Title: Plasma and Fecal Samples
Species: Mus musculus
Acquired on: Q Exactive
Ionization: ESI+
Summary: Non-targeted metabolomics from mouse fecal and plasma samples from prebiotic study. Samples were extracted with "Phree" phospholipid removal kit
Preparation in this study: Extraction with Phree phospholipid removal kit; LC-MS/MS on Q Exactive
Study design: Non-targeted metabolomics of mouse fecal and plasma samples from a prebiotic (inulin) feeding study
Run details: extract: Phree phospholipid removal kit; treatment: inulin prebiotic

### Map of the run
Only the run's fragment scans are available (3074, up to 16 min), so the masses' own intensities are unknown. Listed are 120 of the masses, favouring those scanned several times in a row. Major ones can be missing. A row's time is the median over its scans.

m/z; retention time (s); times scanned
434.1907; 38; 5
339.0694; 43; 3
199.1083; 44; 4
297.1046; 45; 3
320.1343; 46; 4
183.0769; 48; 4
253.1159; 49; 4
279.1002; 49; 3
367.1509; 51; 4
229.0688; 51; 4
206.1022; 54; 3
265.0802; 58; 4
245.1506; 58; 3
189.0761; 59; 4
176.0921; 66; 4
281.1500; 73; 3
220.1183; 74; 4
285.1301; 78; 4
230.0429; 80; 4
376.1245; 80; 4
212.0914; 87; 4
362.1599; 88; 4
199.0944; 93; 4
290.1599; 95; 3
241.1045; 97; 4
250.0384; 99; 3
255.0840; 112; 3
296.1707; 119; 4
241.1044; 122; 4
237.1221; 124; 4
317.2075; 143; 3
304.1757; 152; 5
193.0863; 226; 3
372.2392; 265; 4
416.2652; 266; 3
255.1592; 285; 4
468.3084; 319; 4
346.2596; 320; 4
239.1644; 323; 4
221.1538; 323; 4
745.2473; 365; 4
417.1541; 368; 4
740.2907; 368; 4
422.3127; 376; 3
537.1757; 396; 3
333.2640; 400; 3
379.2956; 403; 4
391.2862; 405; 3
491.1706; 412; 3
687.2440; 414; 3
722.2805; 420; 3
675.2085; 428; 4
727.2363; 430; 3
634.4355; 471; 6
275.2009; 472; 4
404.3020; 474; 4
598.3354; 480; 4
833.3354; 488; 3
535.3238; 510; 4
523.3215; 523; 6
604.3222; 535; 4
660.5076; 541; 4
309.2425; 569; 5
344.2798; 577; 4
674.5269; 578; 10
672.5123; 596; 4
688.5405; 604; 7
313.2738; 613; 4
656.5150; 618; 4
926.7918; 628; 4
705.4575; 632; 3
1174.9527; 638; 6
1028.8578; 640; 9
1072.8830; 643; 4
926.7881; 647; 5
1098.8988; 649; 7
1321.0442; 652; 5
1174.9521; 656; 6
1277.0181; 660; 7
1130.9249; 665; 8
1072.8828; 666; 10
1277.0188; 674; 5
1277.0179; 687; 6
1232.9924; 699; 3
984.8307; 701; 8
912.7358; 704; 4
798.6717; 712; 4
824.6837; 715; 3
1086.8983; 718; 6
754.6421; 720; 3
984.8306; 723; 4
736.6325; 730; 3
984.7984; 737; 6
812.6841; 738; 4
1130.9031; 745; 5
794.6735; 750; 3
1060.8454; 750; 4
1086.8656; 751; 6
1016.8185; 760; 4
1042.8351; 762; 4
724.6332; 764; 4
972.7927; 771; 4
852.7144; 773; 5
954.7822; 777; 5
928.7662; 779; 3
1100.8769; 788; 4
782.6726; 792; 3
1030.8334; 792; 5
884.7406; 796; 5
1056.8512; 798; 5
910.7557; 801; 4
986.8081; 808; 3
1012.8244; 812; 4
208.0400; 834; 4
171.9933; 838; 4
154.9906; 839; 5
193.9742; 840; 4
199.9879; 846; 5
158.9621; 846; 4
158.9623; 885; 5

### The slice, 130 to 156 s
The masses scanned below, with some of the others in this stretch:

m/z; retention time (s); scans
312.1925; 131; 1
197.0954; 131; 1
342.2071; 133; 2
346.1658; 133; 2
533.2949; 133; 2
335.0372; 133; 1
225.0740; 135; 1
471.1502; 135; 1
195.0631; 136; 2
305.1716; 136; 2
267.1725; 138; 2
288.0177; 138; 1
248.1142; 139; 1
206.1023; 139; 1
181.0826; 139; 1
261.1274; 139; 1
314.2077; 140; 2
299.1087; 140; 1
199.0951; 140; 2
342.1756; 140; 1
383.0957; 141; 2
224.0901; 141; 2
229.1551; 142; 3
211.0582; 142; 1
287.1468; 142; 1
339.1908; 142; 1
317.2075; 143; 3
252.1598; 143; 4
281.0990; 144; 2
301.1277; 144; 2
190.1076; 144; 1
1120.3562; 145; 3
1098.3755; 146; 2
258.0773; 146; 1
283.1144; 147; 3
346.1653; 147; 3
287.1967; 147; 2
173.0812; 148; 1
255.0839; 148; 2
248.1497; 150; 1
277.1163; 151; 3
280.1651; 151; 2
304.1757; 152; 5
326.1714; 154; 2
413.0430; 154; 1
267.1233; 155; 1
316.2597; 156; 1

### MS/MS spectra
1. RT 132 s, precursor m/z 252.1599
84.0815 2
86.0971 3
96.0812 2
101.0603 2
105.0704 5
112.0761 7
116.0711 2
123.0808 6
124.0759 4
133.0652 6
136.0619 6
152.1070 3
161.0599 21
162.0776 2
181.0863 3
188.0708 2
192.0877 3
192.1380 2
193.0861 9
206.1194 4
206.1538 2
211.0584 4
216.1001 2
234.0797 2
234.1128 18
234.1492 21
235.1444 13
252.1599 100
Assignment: The ion is C14H22NO3+.
Fragment ions: 84.0815: C5H10N+; 86.0971: C5H12N+; 96.0812: C6H10N+; 101.0603: C5H9O2+; 105.0704: C8H9+; 112.0761: C6H10NO+; 116.0711: C5H10NO2+; 123.0808: C8H11O+; 124.0759: C7H10NO+; 133.0652: C9H9O+; 152.1070: C9H14NO+; 181.0863: C10H13O3+; 192.1380: C12H18NO+; 193.0861: C11H13O3+; 206.1538: C13H20NO+; 234.1492: C14H20NO2+; 252.1599: C14H22NO3+ (precursor)

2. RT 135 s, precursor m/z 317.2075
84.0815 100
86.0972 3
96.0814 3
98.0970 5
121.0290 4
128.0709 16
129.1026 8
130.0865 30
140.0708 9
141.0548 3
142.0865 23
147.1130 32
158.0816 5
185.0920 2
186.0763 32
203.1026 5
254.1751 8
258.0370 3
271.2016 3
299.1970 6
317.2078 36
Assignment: Likely formula C15H28N2O5 ([M+H]+, ion C15H29N2O5+). Class: Carboxylic acids and derivatives.
Possible structures for C15H28N2O5 [M+H]+ (probability): 9-[[(5S)-5-amino-5-carboxypentyl]amino]-9-oxononanoic acid, NC(CCCCNC(=O)CCCCCCCC(=O)O)C(=O)O, p=0.10; 9-[[(1S)-5-amino-1-carboxypentyl]amino]-9-oxononanoic acid, NCCCCC(NC(=O)CCCCCCCC(=O)O)C(=O)O (in silico), p=0.08; other, p=0.82
Fragment ions: 84.0815: C5H10N+; 98.0970: C6H12N+; 128.0709: C6H10NO2+; 129.1026: C6H13N2O+; 130.0865: C6H12NO2+; 140.0708: C7H10NO2+; 142.0865: C7H12NO2+; 147.1130: C6H15N2O2+; 158.0816: C7H12NO3+; 186.0763: C8H12NO4+; 203.1026: C8H15N2O4+; 254.1751: C14H24NO3+; 299.1970: C15H27N2O4+; 317.2078: C15H29N2O5+ (precursor)

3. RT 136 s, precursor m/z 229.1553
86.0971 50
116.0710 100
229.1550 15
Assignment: Likely formula C11H20N2O3 ([M+H]+, ion C11H21N2O3+).
Possible structures for C11H20N2O3 [M+H]+ (probability): Leucylproline, CC(C)CC(N)C(=O)N1CCCC1C(=O)O, p=0.13; H-Ile-Pro-OH, CCC(C)C(N)C(=O)N1CCCC1C(=O)O, p=0.11; other, p=0.76
Fragment ions: 86.0971: C5H12N+; 116.0710: C5H10NO2+; 229.1550: C11H21N2O3+ (precursor)

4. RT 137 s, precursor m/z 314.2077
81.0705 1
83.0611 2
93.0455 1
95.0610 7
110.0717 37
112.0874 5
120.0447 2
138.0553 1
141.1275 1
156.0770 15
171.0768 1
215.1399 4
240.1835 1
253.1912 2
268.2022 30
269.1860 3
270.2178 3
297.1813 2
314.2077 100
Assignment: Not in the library, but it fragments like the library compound (CCCCCCCC(C)NC(Cc1cnc[nH]1)C(=O)O) offset by +31.9898 = +O2. So [M+H]+ of C15H27N3O4. Likely change: two more oxygens. Treat the relationship as a lead only.
Fragment ions: 83.0611: C4H7N2+; 93.0455: C5H5N2+; 95.0610: C5H7N2+; 110.0717: C5H8N3+; 112.0874: C5H10N3+; 156.0770: C6H10N3O2+; 268.2022: C14H26N3O2+; 270.2178: C14H28N3O2+; 314.2077: C15H28N3O4+ (precursor)

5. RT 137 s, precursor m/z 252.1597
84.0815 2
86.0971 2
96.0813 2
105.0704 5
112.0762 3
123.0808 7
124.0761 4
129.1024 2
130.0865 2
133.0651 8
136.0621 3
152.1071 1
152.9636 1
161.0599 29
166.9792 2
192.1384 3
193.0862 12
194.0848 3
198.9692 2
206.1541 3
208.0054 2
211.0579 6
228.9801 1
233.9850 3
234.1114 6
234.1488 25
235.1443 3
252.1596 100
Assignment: The ion is C14H22NO3+.
Fragment ions: 84.0815: C5H10N+; 86.0971: C5H12N+; 96.0813: C6H10N+; 105.0704: C8H9+; 112.0762: C6H10NO+; 123.0808: C8H11O+; 124.0761: C7H10NO+; 130.0865: C6H12NO2+; 133.0651: C9H9O+; 152.1071: C9H14NO+; 192.1384: C12H18NO+; 193.0862: C11H13O3+; 206.1541: C13H20NO+; 234.1488: C14H20NO2+; 252.1596: C14H22NO3+ (precursor)

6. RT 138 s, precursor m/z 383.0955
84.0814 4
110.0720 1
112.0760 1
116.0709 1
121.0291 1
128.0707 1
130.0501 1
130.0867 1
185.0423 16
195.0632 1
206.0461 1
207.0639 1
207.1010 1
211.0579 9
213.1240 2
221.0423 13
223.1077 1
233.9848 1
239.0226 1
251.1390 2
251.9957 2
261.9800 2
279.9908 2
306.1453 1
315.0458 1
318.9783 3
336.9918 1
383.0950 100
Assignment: Losses from the precursor: C6H10O5 to 221.0423. By mass alone: 130.0867 C6H12NO2+, 130.0501 C5H8NO3+, 116.0709 C5H10NO2+, 84.0814 C5H10N+. No confident formula. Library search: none.

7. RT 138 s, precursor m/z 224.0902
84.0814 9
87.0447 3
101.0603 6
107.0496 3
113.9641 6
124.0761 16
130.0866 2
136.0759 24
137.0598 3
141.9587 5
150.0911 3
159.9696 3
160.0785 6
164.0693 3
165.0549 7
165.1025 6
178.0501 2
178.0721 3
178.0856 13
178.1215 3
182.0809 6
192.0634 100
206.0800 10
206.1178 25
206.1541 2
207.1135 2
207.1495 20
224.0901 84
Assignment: Losses from the precursor: CH4O to 192.0634, CH2O2 to 178.0856. By mass alone: 136.0759 C8H10NO+, 124.0761 C7H10NO+, 101.0603 C5H9O2+, 84.0814 C5H10N+. No confident formula. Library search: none.

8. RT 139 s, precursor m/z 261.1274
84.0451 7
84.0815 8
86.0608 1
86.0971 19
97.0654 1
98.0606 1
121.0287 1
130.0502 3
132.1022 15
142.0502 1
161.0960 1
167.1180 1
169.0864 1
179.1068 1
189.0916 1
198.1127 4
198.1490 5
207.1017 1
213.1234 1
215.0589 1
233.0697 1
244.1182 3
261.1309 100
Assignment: By mass alone: 132.1022 C6H14NO2+, 130.0502 C5H8NO3+, 98.0606 C5H8NO+, 86.0971 C5H12N+, 84.0815 C5H10N+, 84.0451 C4H6NO+. Tentative formulas, best first: C11H21N2O3S+, score 0.44. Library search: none.

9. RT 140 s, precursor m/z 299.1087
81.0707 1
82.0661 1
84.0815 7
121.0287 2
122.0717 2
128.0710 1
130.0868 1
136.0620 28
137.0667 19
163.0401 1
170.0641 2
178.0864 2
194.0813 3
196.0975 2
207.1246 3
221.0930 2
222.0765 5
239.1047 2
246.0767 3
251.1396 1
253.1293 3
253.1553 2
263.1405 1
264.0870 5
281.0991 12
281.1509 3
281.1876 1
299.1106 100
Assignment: Losses from the precursor: H2O to 281.0991. By mass alone: 136.0620 C5H6N5+, 84.0815 C5H10N+. No confident formula. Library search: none.

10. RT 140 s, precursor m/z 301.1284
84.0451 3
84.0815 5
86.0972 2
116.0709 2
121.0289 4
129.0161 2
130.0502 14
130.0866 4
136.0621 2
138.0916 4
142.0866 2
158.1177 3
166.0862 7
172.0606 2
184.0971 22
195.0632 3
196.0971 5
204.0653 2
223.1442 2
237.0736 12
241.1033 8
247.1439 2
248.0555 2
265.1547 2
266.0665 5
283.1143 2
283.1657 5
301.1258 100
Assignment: By mass alone: 142.0866 C7H12NO2+, 138.0916 C8H12NO+, 136.0621 C5H6N5+, 130.0866 C6H12NO2+, 130.0502 C5H8NO3+, 116.0709 C5H10NO2+, 86.0972 C5H12N+, 84.0815 C5H10N+, 84.0451 C4H6NO+. No confident formula. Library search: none.

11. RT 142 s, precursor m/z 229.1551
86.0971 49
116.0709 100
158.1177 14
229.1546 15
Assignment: Likely formula C11H20N2O3 ([M+H]+, ion C11H21N2O3+). Class: Carboxylic acids and derivatives.
Possible structures for C11H20N2O3 [M+H]+ (probability): Leucylproline, CC(C)CC(N)C(=O)N1CCCC1C(=O)O, p=0.13; H-Ile-Pro-OH, CCC(C)C(N)C(=O)N1CCCC1C(=O)O, p=0.11; other, p=0.76
Fragment ions: 86.0971: C5H12N+; 116.0709: C5H10NO2+; 158.1177: C8H16NO2+; 229.1546: C11H21N2O3+ (precursor)

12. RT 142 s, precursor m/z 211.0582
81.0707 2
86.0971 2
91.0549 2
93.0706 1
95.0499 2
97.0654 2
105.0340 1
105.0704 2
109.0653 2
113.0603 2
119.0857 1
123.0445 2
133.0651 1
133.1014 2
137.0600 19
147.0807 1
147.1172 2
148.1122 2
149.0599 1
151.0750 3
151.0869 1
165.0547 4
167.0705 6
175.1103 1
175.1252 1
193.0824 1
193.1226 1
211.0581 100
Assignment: Likely formula C8H12O5 ([M+Na]+, ion C8H12NaO5+). This ion alone may not settle the call.
Fragment ions: 81.0707: C6H9+; 91.0549: C7H7+; 93.0706: C7H9+; 95.0499: C6H7O+; 97.0654: C6H9O+; 105.0340: C7H5O+; 109.0653: C7H9O+; 113.0603: C6H9O2+; 123.0445: C7H7O2+; 137.0600: C8H9O2+; 211.0581: C8H12NaO5+ (precursor)

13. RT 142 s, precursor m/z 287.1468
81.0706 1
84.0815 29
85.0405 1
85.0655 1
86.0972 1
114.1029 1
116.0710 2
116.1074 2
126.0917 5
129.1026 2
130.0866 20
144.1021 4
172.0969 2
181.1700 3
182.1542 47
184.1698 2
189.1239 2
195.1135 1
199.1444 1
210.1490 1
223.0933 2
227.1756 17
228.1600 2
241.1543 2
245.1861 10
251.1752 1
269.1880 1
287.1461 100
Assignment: By mass alone: 130.0866 C6H12NO2+, 126.0917 C7H12NO+, 84.0815 C5H10N+. No confident formula. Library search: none.

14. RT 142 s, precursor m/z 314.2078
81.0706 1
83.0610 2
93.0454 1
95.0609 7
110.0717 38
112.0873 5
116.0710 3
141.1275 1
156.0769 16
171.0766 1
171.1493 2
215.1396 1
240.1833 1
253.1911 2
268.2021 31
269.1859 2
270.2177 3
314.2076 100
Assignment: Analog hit: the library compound | CCCCCCCC(C)NC(Cc1cnc[nH]1)C(=O)O | [M+H]+ | delta +31.9898 | +O2. So [M+H]+ of C15H27N3O4. Suggests two more oxygens.
Fragment ions: 83.0610: C4H7N2+; 93.0454: C5H5N2+; 95.0609: C5H7N2+; 110.0717: C5H8N3+; 112.0873: C5H10N3+; 156.0769: C6H10N3O2+; 268.2021: C14H26N3O2+; 270.2177: C14H28N3O2+; 314.2076: C15H28N3O4+ (precursor)

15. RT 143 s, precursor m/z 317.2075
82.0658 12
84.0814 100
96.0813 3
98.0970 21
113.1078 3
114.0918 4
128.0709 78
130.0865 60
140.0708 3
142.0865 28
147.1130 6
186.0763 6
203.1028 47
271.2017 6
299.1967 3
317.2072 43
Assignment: Likely formula C15H28N2O5 ([M+H]+, ion C15H29N2O5+).
Fragment ions: 82.0658: C5H8N+; 84.0814: C5H10N+; 98.0970: C6H12N+; 128.0709: C6H10NO2+; 130.0865: C6H12NO2+; 142.0865: C7H12NO2+; 147.1130: C6H15N2O2+; 186.0763: C8H12NO4+; 203.1028: C8H15N2O4+; 271.2017: C14H27N2O3+; 317.2072: C15H29N2O5+ (precursor)

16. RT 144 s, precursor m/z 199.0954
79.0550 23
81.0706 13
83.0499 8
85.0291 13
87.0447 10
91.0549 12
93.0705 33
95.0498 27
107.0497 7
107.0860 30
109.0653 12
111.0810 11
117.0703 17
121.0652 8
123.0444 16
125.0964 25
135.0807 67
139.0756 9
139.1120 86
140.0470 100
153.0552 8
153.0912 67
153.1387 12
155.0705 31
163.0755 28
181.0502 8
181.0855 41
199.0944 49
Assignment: Losses from the precursor: H2O to 181.0855, 2 H2O to 163.0755, CH2O2 to 153.0912, CH2O2 + H2O to 135.0807. By mass alone: 153.0552 C8H9O3+, 139.1120 C9H15O+, 135.0807 C9H11O+, 125.0964 C8H13O+, 123.0444 C7H7O2+, 121.0652 C8H9O+, 111.0810 C7H11O+, 109.0653 C7H9O+, 107.0860 C8H11+, 107.0497 C7H7O+, 95.0498 C6H7O+, 93.0705 C7H9+, 91.0549 C7H7+, 87.0447 C4H7O2+, 85.0291 C4H5O2+, 83.0499 C5H7O+, 81.0706 C6H9+, 79.0550 C6H7+. No confident formula. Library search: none.

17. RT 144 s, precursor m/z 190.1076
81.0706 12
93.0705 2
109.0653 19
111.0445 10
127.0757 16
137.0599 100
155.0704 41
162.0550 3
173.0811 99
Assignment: The ion is C8H16NO4+.
Fragment ions: 81.0706: C6H9+; 109.0653: C7H9O+; 111.0445: C6H7O2+; 127.0757: C7H11O2+; 137.0599: C8H9O2+; 155.0704: C8H11O3+; 173.0811: C8H13O4+

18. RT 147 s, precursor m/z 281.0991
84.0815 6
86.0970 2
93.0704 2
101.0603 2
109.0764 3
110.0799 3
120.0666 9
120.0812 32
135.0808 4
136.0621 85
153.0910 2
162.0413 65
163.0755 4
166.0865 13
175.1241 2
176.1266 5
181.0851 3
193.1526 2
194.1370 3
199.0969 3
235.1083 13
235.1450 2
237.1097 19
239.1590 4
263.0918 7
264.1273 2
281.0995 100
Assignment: Tentatively 3-hydroxy-2-(7H-purin-6-ylcarbamoylamino)butanoic acid, CC(O)C(NC(=O)Nc1ncnc2nc[nH]c12)C(=O)O (C10H12N6O4, [M+H]+). A better scan would help confirm this.
Possible structures for C10H12N6O4 [M+H]+ (probability): 3-hydroxy-2-(7H-purin-6-ylcarbamoylamino)butanoic acid, CC(O)C(NC(=O)Nc1ncnc2nc[nH]c12)C(=O)O, p=0.52; other, p=0.48
Fragment ions: 84.0815: C5H10N+; 120.0666: C4H10NO3+; 136.0621: C5H6N5+; 162.0413: C6H4N5O+; 237.1097: C9H13N6O2+; 281.0995: C10H13N6O4+ (precursor)

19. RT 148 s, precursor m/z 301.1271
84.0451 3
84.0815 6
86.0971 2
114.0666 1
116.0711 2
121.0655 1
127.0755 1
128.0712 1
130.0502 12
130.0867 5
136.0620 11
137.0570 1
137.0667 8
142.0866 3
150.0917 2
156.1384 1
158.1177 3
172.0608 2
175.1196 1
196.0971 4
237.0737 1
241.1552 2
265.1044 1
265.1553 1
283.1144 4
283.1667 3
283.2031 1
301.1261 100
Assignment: By mass alone: 150.0917 C9H12NO+, 142.0866 C7H12NO2+, 136.0620 C5H6N5+, 130.0867 C6H12NO2+, 130.0502 C5H8NO3+, 128.0712 C6H10NO2+, 121.0655 C8H9O+, 116.0711 C5H10NO2+, 114.0666 C4H8N3O+, 86.0971 C5H12N+, 84.0815 C5H10N+, 84.0451 C4H6NO+. No confident formula. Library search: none.

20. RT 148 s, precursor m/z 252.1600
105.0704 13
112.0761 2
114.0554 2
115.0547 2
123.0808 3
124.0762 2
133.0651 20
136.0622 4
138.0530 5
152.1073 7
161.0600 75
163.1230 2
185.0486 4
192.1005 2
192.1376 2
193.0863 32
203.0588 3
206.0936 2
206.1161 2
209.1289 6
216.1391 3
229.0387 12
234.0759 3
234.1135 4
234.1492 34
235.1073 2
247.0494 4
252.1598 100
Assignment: The ion is C14H22NO3+. A better scan would help confirm this.
Fragment ions: 105.0704: C8H9+; 133.0651: C9H9O+; 152.1073: C9H14NO+; 193.0863: C11H13O3+; 234.1492: C14H20NO2+; 252.1598: C14H22NO3+ (precursor)

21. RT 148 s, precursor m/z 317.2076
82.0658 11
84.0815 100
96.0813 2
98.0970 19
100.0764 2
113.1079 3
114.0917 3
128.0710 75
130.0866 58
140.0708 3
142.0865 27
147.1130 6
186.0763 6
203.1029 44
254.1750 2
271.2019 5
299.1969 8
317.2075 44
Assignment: Likely formula C15H28N2O5 ([M+H]+, ion C15H29N2O5+). Class: Carboxylic acids and derivatives.
Fragment ions: 82.0658: C5H8N+; 84.0815: C5H10N+; 98.0970: C6H12N+; 128.0710: C6H10NO2+; 130.0866: C6H12NO2+; 142.0865: C7H12NO2+; 147.1130: C6H15N2O2+; 186.0763: C8H12NO4+; 203.1029: C8H15N2O4+; 271.2019: C14H27N2O3+; 299.1969: C15H27N2O4+; 317.2075: C15H29N2O5+ (precursor)

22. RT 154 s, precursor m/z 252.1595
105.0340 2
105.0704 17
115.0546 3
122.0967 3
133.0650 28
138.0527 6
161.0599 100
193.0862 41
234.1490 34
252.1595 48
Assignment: Ion formula probably C14H22NO3+.
Fragment ions: 105.0704: C8H9+; 133.0650: C9H9O+; 193.0862: C11H13O3+; 234.1490: C14H20NO2+; 252.1595: C14H22NO3+ (precursor)

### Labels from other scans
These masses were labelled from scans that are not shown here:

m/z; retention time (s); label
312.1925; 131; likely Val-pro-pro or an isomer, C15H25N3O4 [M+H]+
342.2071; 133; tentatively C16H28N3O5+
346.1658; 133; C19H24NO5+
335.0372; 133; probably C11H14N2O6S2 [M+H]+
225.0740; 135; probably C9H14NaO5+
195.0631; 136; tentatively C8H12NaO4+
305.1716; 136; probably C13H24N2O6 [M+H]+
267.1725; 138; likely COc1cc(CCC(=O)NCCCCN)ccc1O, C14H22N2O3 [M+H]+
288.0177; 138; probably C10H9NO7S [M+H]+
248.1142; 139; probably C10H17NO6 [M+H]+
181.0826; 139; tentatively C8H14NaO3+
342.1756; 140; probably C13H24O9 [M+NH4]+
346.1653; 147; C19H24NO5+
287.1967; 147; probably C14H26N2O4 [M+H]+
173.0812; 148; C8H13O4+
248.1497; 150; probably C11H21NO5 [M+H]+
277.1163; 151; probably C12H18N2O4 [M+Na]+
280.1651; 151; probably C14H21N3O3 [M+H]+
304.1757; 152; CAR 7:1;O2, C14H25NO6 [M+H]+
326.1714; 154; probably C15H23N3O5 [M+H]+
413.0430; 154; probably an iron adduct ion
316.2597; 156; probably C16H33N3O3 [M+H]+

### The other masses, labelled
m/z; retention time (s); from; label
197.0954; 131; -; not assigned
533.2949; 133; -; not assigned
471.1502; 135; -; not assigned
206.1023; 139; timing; probably [M+NH4]+ of the molecule that gives 211.0582 (C8H12O5)
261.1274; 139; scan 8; not assigned
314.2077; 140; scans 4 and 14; probably C15H27N3O4 [M+H]+
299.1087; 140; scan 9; not assigned
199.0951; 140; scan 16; not assigned
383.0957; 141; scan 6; not assigned
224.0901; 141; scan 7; not assigned
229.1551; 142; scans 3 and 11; probably C11H20N2O3 [M+H]+
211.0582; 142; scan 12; probably C8H12O5 [M+Na]+
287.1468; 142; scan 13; not assigned
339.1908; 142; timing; probably [M+Na]+ of the molecule that gives 317.2075 (C15H28N2O5)
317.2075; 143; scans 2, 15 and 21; probably C15H28N2O5 [M+H]+
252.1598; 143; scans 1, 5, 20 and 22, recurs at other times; C14H22NO3+ (perhaps background, or a peak's tail)
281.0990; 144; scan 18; tentatively 3-hydroxy-2-(7H-purin-6-ylcarbamoylamino)butanoic acid, C10H12N6O4 [M+H]+
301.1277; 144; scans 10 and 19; not assigned
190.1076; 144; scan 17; C8H16NO4+
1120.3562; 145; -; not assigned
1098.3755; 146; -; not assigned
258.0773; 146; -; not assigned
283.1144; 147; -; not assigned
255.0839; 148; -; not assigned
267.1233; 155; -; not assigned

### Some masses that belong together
- At 142 s, 2 masses probably come from one molecule, C8H12O5: 211.0582 [M+Na]+ and 206.1023 [M+NH4]+.
- At 143 s, 2 masses probably come from one molecule, C15H28N2O5: 317.2075 [M+H]+ and 339.1908 [M+Na]+.